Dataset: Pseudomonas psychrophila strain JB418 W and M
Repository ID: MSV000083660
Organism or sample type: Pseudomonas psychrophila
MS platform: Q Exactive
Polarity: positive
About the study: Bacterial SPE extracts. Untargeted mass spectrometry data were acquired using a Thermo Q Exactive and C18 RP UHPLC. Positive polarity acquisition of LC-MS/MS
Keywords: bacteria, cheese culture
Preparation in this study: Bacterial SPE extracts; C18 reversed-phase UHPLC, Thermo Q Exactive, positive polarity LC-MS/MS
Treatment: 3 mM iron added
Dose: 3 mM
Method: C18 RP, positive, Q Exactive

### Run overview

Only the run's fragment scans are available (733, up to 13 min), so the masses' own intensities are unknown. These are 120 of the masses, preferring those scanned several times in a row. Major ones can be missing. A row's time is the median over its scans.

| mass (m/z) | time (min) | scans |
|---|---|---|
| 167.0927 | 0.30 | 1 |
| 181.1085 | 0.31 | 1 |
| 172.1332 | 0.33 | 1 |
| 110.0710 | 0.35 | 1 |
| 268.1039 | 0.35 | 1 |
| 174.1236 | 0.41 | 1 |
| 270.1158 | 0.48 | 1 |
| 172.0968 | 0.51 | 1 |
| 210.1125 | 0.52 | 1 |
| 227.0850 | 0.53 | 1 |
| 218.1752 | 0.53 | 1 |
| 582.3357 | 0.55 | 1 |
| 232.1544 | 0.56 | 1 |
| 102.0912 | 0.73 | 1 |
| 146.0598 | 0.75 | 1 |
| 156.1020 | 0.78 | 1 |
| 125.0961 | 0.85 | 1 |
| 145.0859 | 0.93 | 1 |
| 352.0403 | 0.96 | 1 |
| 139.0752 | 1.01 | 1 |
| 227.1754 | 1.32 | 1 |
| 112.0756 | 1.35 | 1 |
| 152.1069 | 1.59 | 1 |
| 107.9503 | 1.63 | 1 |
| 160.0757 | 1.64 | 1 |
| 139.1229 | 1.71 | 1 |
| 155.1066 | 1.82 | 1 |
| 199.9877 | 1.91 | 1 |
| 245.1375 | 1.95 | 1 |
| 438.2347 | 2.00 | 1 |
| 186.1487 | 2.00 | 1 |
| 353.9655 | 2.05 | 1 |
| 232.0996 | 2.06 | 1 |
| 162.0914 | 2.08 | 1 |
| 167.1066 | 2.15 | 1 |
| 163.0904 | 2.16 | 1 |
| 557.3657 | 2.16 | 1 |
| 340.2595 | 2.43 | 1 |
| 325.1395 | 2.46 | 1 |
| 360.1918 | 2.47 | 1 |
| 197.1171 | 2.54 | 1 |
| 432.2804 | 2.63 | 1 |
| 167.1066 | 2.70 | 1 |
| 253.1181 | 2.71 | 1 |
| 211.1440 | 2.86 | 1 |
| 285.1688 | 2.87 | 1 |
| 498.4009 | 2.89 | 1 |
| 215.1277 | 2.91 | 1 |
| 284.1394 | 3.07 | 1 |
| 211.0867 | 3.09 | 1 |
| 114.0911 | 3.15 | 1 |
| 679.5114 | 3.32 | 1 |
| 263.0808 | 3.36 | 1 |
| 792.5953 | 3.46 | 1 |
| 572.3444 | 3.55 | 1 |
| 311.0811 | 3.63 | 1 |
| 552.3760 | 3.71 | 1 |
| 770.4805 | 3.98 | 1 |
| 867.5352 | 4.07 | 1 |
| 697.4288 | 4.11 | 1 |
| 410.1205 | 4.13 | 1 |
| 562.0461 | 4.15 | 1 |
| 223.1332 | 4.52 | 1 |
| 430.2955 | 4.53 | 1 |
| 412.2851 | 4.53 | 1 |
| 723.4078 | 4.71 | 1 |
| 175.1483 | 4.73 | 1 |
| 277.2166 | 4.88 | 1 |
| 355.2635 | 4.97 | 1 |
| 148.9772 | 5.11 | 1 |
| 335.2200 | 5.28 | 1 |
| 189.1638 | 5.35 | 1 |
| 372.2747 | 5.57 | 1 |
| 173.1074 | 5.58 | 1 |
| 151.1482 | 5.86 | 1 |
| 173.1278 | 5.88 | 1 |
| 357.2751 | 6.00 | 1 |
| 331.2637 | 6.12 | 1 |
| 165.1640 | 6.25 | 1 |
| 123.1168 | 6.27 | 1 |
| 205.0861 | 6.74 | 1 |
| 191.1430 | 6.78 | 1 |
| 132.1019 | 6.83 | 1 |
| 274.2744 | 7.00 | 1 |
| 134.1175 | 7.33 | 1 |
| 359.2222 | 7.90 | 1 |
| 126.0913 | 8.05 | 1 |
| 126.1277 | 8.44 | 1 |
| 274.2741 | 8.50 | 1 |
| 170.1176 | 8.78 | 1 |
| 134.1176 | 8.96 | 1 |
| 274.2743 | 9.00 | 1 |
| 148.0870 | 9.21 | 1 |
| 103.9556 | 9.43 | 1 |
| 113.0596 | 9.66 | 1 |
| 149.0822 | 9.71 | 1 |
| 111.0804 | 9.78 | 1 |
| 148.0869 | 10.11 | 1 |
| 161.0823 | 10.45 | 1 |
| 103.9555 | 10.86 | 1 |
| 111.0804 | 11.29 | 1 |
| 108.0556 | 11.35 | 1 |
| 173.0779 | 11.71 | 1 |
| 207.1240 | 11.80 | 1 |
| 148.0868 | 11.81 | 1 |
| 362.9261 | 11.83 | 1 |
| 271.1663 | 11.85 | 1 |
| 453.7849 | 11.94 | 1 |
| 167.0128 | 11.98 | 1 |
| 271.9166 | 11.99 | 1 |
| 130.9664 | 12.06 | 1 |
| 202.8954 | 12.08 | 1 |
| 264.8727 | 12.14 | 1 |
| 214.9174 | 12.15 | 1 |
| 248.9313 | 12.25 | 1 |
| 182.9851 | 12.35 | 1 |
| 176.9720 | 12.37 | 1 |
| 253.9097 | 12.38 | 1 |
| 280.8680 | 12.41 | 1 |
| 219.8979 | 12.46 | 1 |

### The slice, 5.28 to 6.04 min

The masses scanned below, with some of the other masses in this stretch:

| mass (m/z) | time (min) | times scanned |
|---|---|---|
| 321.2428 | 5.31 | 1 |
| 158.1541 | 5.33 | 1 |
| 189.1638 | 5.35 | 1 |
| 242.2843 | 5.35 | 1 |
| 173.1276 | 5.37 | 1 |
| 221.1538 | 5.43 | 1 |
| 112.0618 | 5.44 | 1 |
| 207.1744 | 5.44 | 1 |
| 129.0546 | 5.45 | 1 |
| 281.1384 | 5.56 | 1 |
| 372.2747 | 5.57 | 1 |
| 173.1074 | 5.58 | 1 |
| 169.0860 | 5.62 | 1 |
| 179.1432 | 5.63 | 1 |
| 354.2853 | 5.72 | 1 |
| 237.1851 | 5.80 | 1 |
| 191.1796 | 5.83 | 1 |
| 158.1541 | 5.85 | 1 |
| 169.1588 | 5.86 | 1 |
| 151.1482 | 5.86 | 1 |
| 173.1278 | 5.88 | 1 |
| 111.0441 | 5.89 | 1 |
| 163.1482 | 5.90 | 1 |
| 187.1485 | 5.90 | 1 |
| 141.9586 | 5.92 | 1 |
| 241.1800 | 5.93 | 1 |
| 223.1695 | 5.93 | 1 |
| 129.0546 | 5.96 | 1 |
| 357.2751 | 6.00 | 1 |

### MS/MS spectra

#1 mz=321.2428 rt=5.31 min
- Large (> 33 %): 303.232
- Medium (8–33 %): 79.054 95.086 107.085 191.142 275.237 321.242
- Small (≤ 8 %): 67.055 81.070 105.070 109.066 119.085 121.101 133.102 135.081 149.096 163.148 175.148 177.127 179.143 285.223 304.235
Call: Ion C20H33O3+, likely [M+H]+ of C20H32O3; structure open. Estimated probability 0.97.
Peaks: 321.242 = C20H33O3+ precursor; 303.232 = C20H31O2+; 275.237 = C19H31O+; 191.142 = C13H19O+; 179.143 = C12H19O+; 177.127 = C12H17O+; 175.148 = C13H19+; 163.148 = C12H19+; 149.096 = C10H13O+; 135.081 = C9H11O+; 133.102 = C10H13+; 121.101 = C9H13+; 119.085 = C9H11+; 109.066 = C7H9O+; 107.085 = C8H11+; 105.070 = C8H9+; 95.086 = C7H11+; 81.070 = C6H9+; 79.054 = C6H7+; 67.055 = C5H7+

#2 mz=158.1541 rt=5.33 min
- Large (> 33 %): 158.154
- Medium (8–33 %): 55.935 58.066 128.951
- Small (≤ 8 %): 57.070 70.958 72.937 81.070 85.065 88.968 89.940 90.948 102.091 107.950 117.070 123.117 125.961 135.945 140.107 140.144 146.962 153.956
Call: Ion C9H20NO+, likely [M+H]+ of C9H19NO; structure open.

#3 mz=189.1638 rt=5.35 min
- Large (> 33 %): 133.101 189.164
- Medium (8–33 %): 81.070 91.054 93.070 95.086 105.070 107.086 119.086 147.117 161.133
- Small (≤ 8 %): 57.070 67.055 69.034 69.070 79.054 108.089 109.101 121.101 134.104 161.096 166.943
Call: The ion is C14H21+. Estimated probability 1.00.
Peaks: 189.164 = C14H21+ precursor; 161.133 = C12H17+; 147.117 = C11H15+; 133.101 = C10H13+; 121.101 = C9H13+; 119.086 = C9H11+; 109.101 = C8H13+; 107.086 = C8H11+; 105.070 = C8H9+; 95.086 = C7H11+; 93.070 = C7H9+; 91.054 = C7H7+; 81.070 = C6H9+; 79.054 = C6H7+; 69.070 = C5H9+; 67.055 = C5H7+; 57.070 = C4H9+

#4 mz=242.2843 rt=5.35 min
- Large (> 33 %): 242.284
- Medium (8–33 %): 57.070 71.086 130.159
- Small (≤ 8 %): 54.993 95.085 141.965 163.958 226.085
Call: The ion is C16H36N+. Estimated probability 1.00. Class: Organonitrogen compounds.
Peaks: 242.284 = C16H36N+ precursor; 130.159 = C8H20N+; 71.086 = C5H11+; 57.070 = C4H9+

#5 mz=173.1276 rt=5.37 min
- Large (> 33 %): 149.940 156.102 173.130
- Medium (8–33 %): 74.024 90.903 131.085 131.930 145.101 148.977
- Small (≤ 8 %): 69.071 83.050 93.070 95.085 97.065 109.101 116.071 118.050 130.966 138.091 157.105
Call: Losses from the precursor: NH3 to 156.102. Fragments with one fitting formula: 156.102 C8H14NO2+, 116.071 C5H10NO2+, 97.065 C6H9O+, 83.050 C5H7O+, 74.024 C2H4NO2+.

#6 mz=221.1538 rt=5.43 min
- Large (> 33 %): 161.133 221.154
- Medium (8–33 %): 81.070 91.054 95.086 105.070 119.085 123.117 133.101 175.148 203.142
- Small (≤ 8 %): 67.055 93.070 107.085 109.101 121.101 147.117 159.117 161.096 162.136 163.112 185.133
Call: Ion C14H21O2+, likely [M+H]+ of C14H20O2; structure open. Estimated probability 0.83.
Peaks: 221.154 = C14H21O2+ precursor; 203.142 = C14H19O+; 185.133 = C14H17+; 175.148 = C13H19+; 163.112 = C11H15O+; 161.133 = C12H17+; 159.117 = C12H15+; 147.117 = C11H15+; 133.101 = C10H13+; 123.117 = C9H15+; 121.101 = C9H13+; 119.085 = C9H11+; 105.070 = C8H9+; 95.086 = C7H11+; 93.070 = C7H9+; 91.054 = C7H7+; 81.070 = C6H9+; 67.055 = C5H7+

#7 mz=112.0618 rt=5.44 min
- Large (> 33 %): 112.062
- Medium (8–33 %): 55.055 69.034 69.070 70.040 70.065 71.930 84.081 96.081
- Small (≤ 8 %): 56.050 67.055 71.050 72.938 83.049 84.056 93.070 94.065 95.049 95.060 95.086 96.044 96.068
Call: Tentative composition C3H6N5+.

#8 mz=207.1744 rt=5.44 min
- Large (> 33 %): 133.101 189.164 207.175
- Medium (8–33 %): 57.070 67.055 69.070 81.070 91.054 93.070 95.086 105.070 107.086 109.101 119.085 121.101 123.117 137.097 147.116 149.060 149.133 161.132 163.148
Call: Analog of b-Caryophyllene oxide (C=C1CCC2OC2(C)CCC2C1CC2(C)C); mass difference -14.0157, -CH2. So [M+H]+ of C14H22O. Likely change: one CH2 fewer (demethylated form or lower homolog). The link is tentative.
Peaks: 207.175 = C14H23O+ precursor; 189.164 = C14H21+; 163.148 = C12H19+; 161.132 = C12H17+; 149.133 = C11H17+; 147.116 = C11H15+; 137.097 = C9H13O+; 133.101 = C10H13+; 123.117 = C9H15+; 121.101 = C9H13+; 119.085 = C9H11+; 109.101 = C8H13+; 107.086 = C8H11+; 105.070 = C8H9+; 95.086 = C7H11+; 93.070 = C7H9+; 91.054 = C7H7+; 81.070 = C6H9+; 69.070 = C5H9+; 67.055 = C5H7+; 57.070 = C4H9+

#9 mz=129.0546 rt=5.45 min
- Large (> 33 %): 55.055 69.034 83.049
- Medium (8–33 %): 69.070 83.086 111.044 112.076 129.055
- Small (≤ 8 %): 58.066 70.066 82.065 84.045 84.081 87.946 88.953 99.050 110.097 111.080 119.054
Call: Ion C6H9O3+, likely [M+H]+ of C6H8O3; structure open. Estimated probability 0.94.
Peaks: 129.055 = C6H9O3+ precursor; 111.044 = C6H7O2+; 83.049 = C5H7O+; 69.034 = C4H5O+; 55.055 = C4H7+
Possible structures for C6H8O3 [M+H]+ (probability): 2-Acetylbutyrolactone, CC(=O)C1CCOC1=O 0.15; 5-acetyloxolan-2-one, CC(=O)C1CCC(=O)O1 0.06; 3,3a,4,6a-tetrahydro-2H-furo[2,3-b]furan-5-one, O=C1CC2CCOC2O1 0.06; something else 0.73

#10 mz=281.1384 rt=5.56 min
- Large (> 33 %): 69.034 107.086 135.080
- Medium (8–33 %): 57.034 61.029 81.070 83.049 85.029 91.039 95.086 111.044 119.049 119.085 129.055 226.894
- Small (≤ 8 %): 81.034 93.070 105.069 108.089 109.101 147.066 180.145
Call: The ion is C15H21O5+. Estimated probability 1.00.
Peaks: 147.066 = C6H11O4+; 135.080 = C9H11O+; 129.055 = C6H9O3+; 119.085 = C9H11+; 119.049 = C8H7O+; 111.044 = C6H7O2+; 109.101 = C8H13+; 107.086 = C8H11+; 105.069 = C8H9+; 95.086 = C7H11+; 93.070 = C7H9+; 91.039 = C3H7O3+; 85.029 = C4H5O2+; 83.049 = C5H7O+; 81.070 = C6H9+; 81.034 = C5H5O+; 69.034 = C4H5O+; 61.029 = C2H5O2+; 57.034 = C3H5O+
Possible structures for C15H22O6 [M+H-H2O]+ (probability): Cc1ccc(C2OC(CO)C(O)C(C(O)CO)O2)cc1C 0.27; Cc1ccc(C2OCC(O)C(C(O)C(O)CO)O2)cc1C 0.09; Cc1ccc(C2OCC(O)C(C(O)C(O)CO)O2)c(C)c1 0.07; something else 0.57

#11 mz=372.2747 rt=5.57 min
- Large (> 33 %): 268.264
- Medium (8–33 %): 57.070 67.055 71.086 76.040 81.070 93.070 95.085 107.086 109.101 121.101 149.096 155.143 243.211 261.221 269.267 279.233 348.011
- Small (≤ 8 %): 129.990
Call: Tentative composition C20H38NO5+. Estimated probability 0.79.
Peaks: 268.264 = C17H34NO+; 261.221 = C18H29O+; 243.211 = C18H27+; 155.143 = C10H19O+; 149.096 = C10H13O+; 121.101 = C9H13+; 109.101 = C8H13+; 107.086 = C8H11+; 95.085 = C7H11+; 93.070 = C7H9+; 81.070 = C6H9+; 76.040 = C2H6NO2+; 71.086 = C5H11+; 67.055 = C5H7+; 57.070 = C4H9+

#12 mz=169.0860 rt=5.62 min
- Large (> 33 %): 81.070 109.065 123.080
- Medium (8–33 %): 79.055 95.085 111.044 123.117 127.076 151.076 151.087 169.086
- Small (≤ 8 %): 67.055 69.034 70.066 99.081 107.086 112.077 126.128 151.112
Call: Ion C9H13O3+, likely [M+H]+ of C9H12O3; structure open. Estimated probability 0.95.
Peaks: 169.086 = C9H13O3+ precursor; 151.076 = C9H11O2+; 127.076 = C7H11O2+; 123.080 = C8H11O+; 111.044 = C6H7O2+; 109.065 = C7H9O+; 107.086 = C8H11+; 99.081 = C6H11O+; 95.085 = C7H11+; 81.070 = C6H9+; 79.055 = C6H7+; 69.034 = C4H5O+; 67.055 = C5H7+
Possible structures for C9H12O3 [M+H]+ (probability): 3-methyl-2-(3-oxobutyl)-2H-furan-5-one, CC(=O)CCC1OC(=O)C=C1C 0.40; 3,5-dimethyl-5-(2-oxopropyl)furan-2-one, CC(=O)CC1(C)C=C(C)C(=O)O1 0.10; CC(=O)CCC1=C(C)COC1=O (in silico) 0.05; something else 0.45

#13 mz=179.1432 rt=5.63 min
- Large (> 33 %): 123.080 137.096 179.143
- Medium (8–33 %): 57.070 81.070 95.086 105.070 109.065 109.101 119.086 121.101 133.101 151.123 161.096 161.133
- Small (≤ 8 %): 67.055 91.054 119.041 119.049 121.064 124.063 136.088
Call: The ion is C12H19O+. Another ion of the same compound would help confirm this. Estimated probability 0.97.
Peaks: 179.143 = C12H19O+ precursor; 161.133 = C12H17+; 137.096 = C9H13O+; 133.101 = C10H13+; 123.080 = C8H11O+; 121.101 = C9H13+; 121.064 = C8H9O+; 119.086 = C9H11+; 109.101 = C8H13+; 109.065 = C7H9O+; 105.070 = C8H9+; 95.086 = C7H11+; 91.054 = C7H7+; 81.070 = C6H9+; 67.055 = C5H7+; 57.070 = C4H9+

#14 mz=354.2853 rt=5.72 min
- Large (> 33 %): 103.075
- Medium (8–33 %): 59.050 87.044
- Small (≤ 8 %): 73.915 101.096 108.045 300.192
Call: Ion C17H40NO6+, likely [M+NH4]+ of C17H36O6; structure open. Estimated probability 0.93. Class: Organooxygen compounds.
Peaks: 103.075 = C5H11O2+; 101.096 = C6H13O+; 87.044 = C4H7O2+; 59.050 = C3H7O+
Possible structures for C17H36O6 [M+NH4]+ (probability): CCCCOCCOCCOCOCCOCCOCCCC 0.42; something else 0.58

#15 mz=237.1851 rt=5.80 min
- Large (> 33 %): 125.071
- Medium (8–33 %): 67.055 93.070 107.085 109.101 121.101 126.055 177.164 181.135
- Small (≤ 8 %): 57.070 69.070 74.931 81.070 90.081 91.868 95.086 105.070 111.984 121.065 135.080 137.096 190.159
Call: The ion is C15H25O2+. Much of the strong signal is not assigned to this ion.

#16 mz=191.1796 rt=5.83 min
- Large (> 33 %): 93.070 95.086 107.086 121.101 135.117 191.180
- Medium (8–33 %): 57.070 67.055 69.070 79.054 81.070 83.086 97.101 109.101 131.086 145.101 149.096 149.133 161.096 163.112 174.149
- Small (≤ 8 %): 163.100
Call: The ion is C14H23+. Estimated probability 1.00.
Peaks: 191.180 = C14H23+ precursor; 149.133 = C11H17+; 135.117 = C10H15+; 121.101 = C9H13+; 109.101 = C8H13+; 107.086 = C8H11+; 97.101 = C7H13+; 95.086 = C7H11+; 93.070 = C7H9+; 83.086 = C6H11+; 81.070 = C6H9+; 79.054 = C6H7+; 69.070 = C5H9+; 67.055 = C5H7+; 57.070 = C4H9+

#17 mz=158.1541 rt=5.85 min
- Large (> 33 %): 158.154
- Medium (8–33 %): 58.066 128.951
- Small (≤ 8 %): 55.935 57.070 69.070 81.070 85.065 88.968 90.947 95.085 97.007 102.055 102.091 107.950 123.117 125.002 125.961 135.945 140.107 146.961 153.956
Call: Ion C9H20NO+, likely [M+H]+ of C9H19NO; structure open. Estimated probability 0.96.
Peaks: 158.154 = C9H20NO+ precursor; 123.117 = C9H15+; 102.091 = C5H12NO+; 95.085 = C7H11+; 85.065 = C5H9O+; 81.070 = C6H9+; 69.070 = C5H9+; 58.066 = C3H8N+; 57.070 = C4H9+
Possible structures for C9H19NO [M+H]+ (probability): 2,2,6,6-Tetramethyl-4-piperidinol, CC1(C)CC(O)CC(C)(C)N1 0.49; 6-ethyl-2,2-dimethylpiperidin-4-ol, CCC1CC(O)CC(C)(C)N1 0.07; 2,2,4,6-tetramethylpiperidin-4-ol, CC1CC(C)(O)CC(C)(C)N1 0.04; something else 0.40

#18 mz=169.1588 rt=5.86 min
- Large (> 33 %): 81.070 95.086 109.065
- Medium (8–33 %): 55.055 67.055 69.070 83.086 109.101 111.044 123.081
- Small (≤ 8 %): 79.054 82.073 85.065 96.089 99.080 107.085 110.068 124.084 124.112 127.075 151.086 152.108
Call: Ion C11H21O+, likely [M+H]+ of C11H20O; structure open. Estimated probability 0.76.
Peaks: 109.101 = C8H13+; 99.080 = C6H11O+; 95.086 = C7H11+; 85.065 = C5H9O+; 83.086 = C6H11+; 81.070 = C6H9+; 79.054 = C6H7+; 69.070 = C5H9+; 67.055 = C5H7+; 55.055 = C4H7+
Possible structures for C11H20O [M+H]+ (probability): 10-undecen-2-one, C=CCCCCCCCC(C)=O 0.05; something else 0.95

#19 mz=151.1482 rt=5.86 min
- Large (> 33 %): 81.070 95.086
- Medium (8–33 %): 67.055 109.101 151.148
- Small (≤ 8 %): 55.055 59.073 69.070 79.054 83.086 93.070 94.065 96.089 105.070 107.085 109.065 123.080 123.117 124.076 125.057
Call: Appears at about the same time as scan 18, and together they fit one molecule, C11H20O, as [M+H]+ there and [M+H-H2O]+ here. So this ion is probably C11H19+.
Peaks: 151.148 = C11H19+ precursor; 109.101 = C8H13+; 107.085 = C8H11+; 95.086 = C7H11+; 93.070 = C7H9+; 81.070 = C6H9+; 69.070 = C5H9+; 67.055 = C5H7+; 55.055 = C4H7+

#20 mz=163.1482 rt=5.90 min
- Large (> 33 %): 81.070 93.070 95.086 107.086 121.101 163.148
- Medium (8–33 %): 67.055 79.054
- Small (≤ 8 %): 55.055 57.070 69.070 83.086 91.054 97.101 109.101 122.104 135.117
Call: The ion is C12H19+. Estimated probability 0.99.
Peaks: 163.148 = C12H19+ precursor; 135.117 = C10H15+; 121.101 = C9H13+; 107.086 = C8H11+; 95.086 = C7H11+; 93.070 = C7H9+; 83.086 = C6H11+; 81.070 = C6H9+; 79.054 = C6H7+; 69.070 = C5H9+; 67.055 = C5H7+; 55.055 = C4H7+

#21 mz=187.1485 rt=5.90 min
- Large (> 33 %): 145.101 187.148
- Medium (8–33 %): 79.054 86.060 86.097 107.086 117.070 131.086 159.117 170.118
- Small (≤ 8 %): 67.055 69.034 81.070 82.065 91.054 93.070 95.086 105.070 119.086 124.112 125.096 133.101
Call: Losses from the precursor: C2H4 to 159.117, C3H6 to 145.101, C4H8 to 131.086, C5H8 to 119.086. Fragments with one fitting formula: 159.117 C12H15+, 145.101 C11H13+, 133.101 C10H13+, 131.086 C10H11+, 119.086 C9H11+, 117.070 C9H9+, 107.086 C8H11+, 105.070 C8H9+, 95.086 C7H11+, 93.070 C7H9+, 91.054 C7H7+, 81.070 C6H9+, 79.054 C6H7+, 67.055 C5H7+.

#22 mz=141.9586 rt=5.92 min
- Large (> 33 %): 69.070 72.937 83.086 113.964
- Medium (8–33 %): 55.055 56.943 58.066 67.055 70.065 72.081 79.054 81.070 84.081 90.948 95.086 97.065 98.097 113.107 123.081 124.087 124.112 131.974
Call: Losses from the precursor: CO to 113.964.

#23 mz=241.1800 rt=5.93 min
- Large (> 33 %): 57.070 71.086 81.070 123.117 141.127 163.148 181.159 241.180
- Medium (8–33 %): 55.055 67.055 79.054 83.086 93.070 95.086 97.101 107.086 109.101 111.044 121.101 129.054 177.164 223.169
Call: The ion is C14H25O3+. Estimated probability 1.00.
Peaks: 241.180 = C14H25O3+ precursor; 223.169 = C14H23O2+; 181.159 = C12H21O+; 177.164 = C13H21+; 163.148 = C12H19+; 141.127 = C9H17O+; 129.054 = C6H9O3+; 123.117 = C9H15+; 121.101 = C9H13+; 111.044 = C6H7O2+; 109.101 = C8H13+; 107.086 = C8H11+; 97.101 = C7H13+; 95.086 = C7H11+; 93.070 = C7H9+; 83.086 = C6H11+; 81.070 = C6H9+; 79.054 = C6H7+; 71.086 = C5H11+; 67.055 = C5H7+; 57.070 = C4H9+; 55.055 = C4H7+

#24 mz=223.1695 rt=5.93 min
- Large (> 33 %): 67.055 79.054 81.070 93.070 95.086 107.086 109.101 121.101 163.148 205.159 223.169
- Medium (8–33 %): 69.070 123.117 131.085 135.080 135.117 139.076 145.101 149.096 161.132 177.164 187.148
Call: The ion is C14H23O2+. Estimated probability 1.00.
Peaks: 223.169 = C14H23O2+ precursor; 205.159 = C14H21O+; 187.148 = C14H19+; 177.164 = C13H21+; 163.148 = C12H19+; 161.132 = C12H17+; 149.096 = C10H13O+; 145.101 = C11H13+; 139.076 = C8H11O2+; 135.117 = C10H15+; 135.080 = C9H11O+; 123.117 = C9H15+; 121.101 = C9H13+; 109.101 = C8H13+; 107.086 = C8H11+; 95.086 = C7H11+; 93.070 = C7H9+; 81.070 = C6H9+; 79.054 = C6H7+; 69.070 = C5H9+; 67.055 = C5H7+

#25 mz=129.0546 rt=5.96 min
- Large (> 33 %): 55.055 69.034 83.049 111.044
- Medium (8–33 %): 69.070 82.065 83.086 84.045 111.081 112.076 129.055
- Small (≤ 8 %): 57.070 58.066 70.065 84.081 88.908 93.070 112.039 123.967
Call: Ion C6H9O3+, likely [M+H]+ of C6H8O3; structure open. Estimated probability 0.93.
Peaks: 129.055 = C6H9O3+ precursor; 111.044 = C6H7O2+; 83.049 = C5H7O+; 69.034 = C4H5O+; 57.070 = C4H9+; 55.055 = C4H7+
Possible structures for C6H8O3 [M+H]+ (probability): 2-Acetylbutyrolactone, CC(=O)C1CCOC1=O 0.11; 5-acetyloxolan-2-one, CC(=O)C1CCC(=O)O1 0.06; 3,3a,4,6a-tetrahydro-2H-furo[2,3-b]furan-5-one, O=C1CC2CCOC2O1 0.06; something else 0.77

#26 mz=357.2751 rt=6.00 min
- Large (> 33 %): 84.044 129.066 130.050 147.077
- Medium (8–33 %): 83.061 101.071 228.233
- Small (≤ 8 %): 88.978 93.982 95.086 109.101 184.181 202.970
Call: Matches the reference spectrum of Gln-C14:0. Formula C19H36N2O4, ion [M+H]+, structure CCCCCCCCCCCCCC(=O)NC(CCC(N)=O)C(=O)O. Chain, branch and double-bond positions are not determined.
Peaks: 228.233 = C14H30NO+; 147.077 = C5H11N2O3+; 130.050 = C5H8NO3+; 129.066 = C5H9N2O2+; 109.101 = C8H13+; 101.071 = C4H9N2O+; 95.086 = C7H11+; 84.044 = C4H6NO+; 83.061 = C4H7N2+

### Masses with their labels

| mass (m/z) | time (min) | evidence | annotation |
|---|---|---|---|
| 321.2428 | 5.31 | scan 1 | probably C20H32O3 [M+H]+ |
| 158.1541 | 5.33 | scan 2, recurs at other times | probably C9H19NO [M+H]+ (perhaps background, or a peak's tail) |
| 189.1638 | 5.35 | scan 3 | C14H21+ |
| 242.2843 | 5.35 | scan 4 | C16H36N+ |
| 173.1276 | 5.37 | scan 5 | unassigned |
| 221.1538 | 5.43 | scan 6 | probably C14H20O2 [M+H]+ |
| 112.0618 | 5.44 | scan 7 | tentatively C3H6N5+ |
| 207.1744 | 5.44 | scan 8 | probably C14H22O [M+H]+ |
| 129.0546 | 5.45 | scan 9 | probably C6H8O3 [M+H]+ |
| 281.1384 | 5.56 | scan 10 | C15H21O5+ |
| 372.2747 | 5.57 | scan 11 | tentatively C20H38NO5+ |
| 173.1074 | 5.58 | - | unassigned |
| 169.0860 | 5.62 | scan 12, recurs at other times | probably C9H12O3 [M+H]+ (perhaps background, or a peak's tail) |
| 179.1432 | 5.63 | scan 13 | probably C12H19O+ |
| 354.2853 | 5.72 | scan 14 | probably C17H36O6 [M+NH4]+ |
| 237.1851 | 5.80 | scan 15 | probably C15H25O2+ (the spectrum may be mixed) |
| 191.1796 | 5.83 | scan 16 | C14H23+ |
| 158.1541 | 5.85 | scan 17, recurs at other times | probably C9H19NO [M+H]+ (perhaps background, or a peak's tail) |
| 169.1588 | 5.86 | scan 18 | probably C11H20O [M+H]+ |
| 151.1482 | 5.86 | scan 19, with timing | probably [M+H-H2O]+ of the molecule that gives 169.1588 (C11H20O) |
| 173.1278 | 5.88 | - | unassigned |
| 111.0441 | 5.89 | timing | probably [M+H-H2O]+ of the molecule that gives 129.0546 (C6H8O3) |
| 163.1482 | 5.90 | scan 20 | C12H19+ |
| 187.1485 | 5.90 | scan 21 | unassigned |
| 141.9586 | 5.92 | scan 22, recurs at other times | unassigned (perhaps background, or a peak's tail) |
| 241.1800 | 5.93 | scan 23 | C14H25O3+ |
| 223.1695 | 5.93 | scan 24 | C14H23O2+ |
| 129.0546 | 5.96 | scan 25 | probably C6H8O3 [M+H]+ |
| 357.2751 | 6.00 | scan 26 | putatively Gln-C14:0 or an isomer, C19H36N2O4 [M+H]+ |

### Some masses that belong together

- At 5.86 min, 2 masses probably come from one molecule, C11H20O: 169.1588 [M+H]+ and 151.1482 [M+H-H2O]+.
- At 5.96 min, 2 masses probably come from one molecule, C6H8O3: 129.0546 [M+H]+ and 111.0441 [M+H-H2O]+.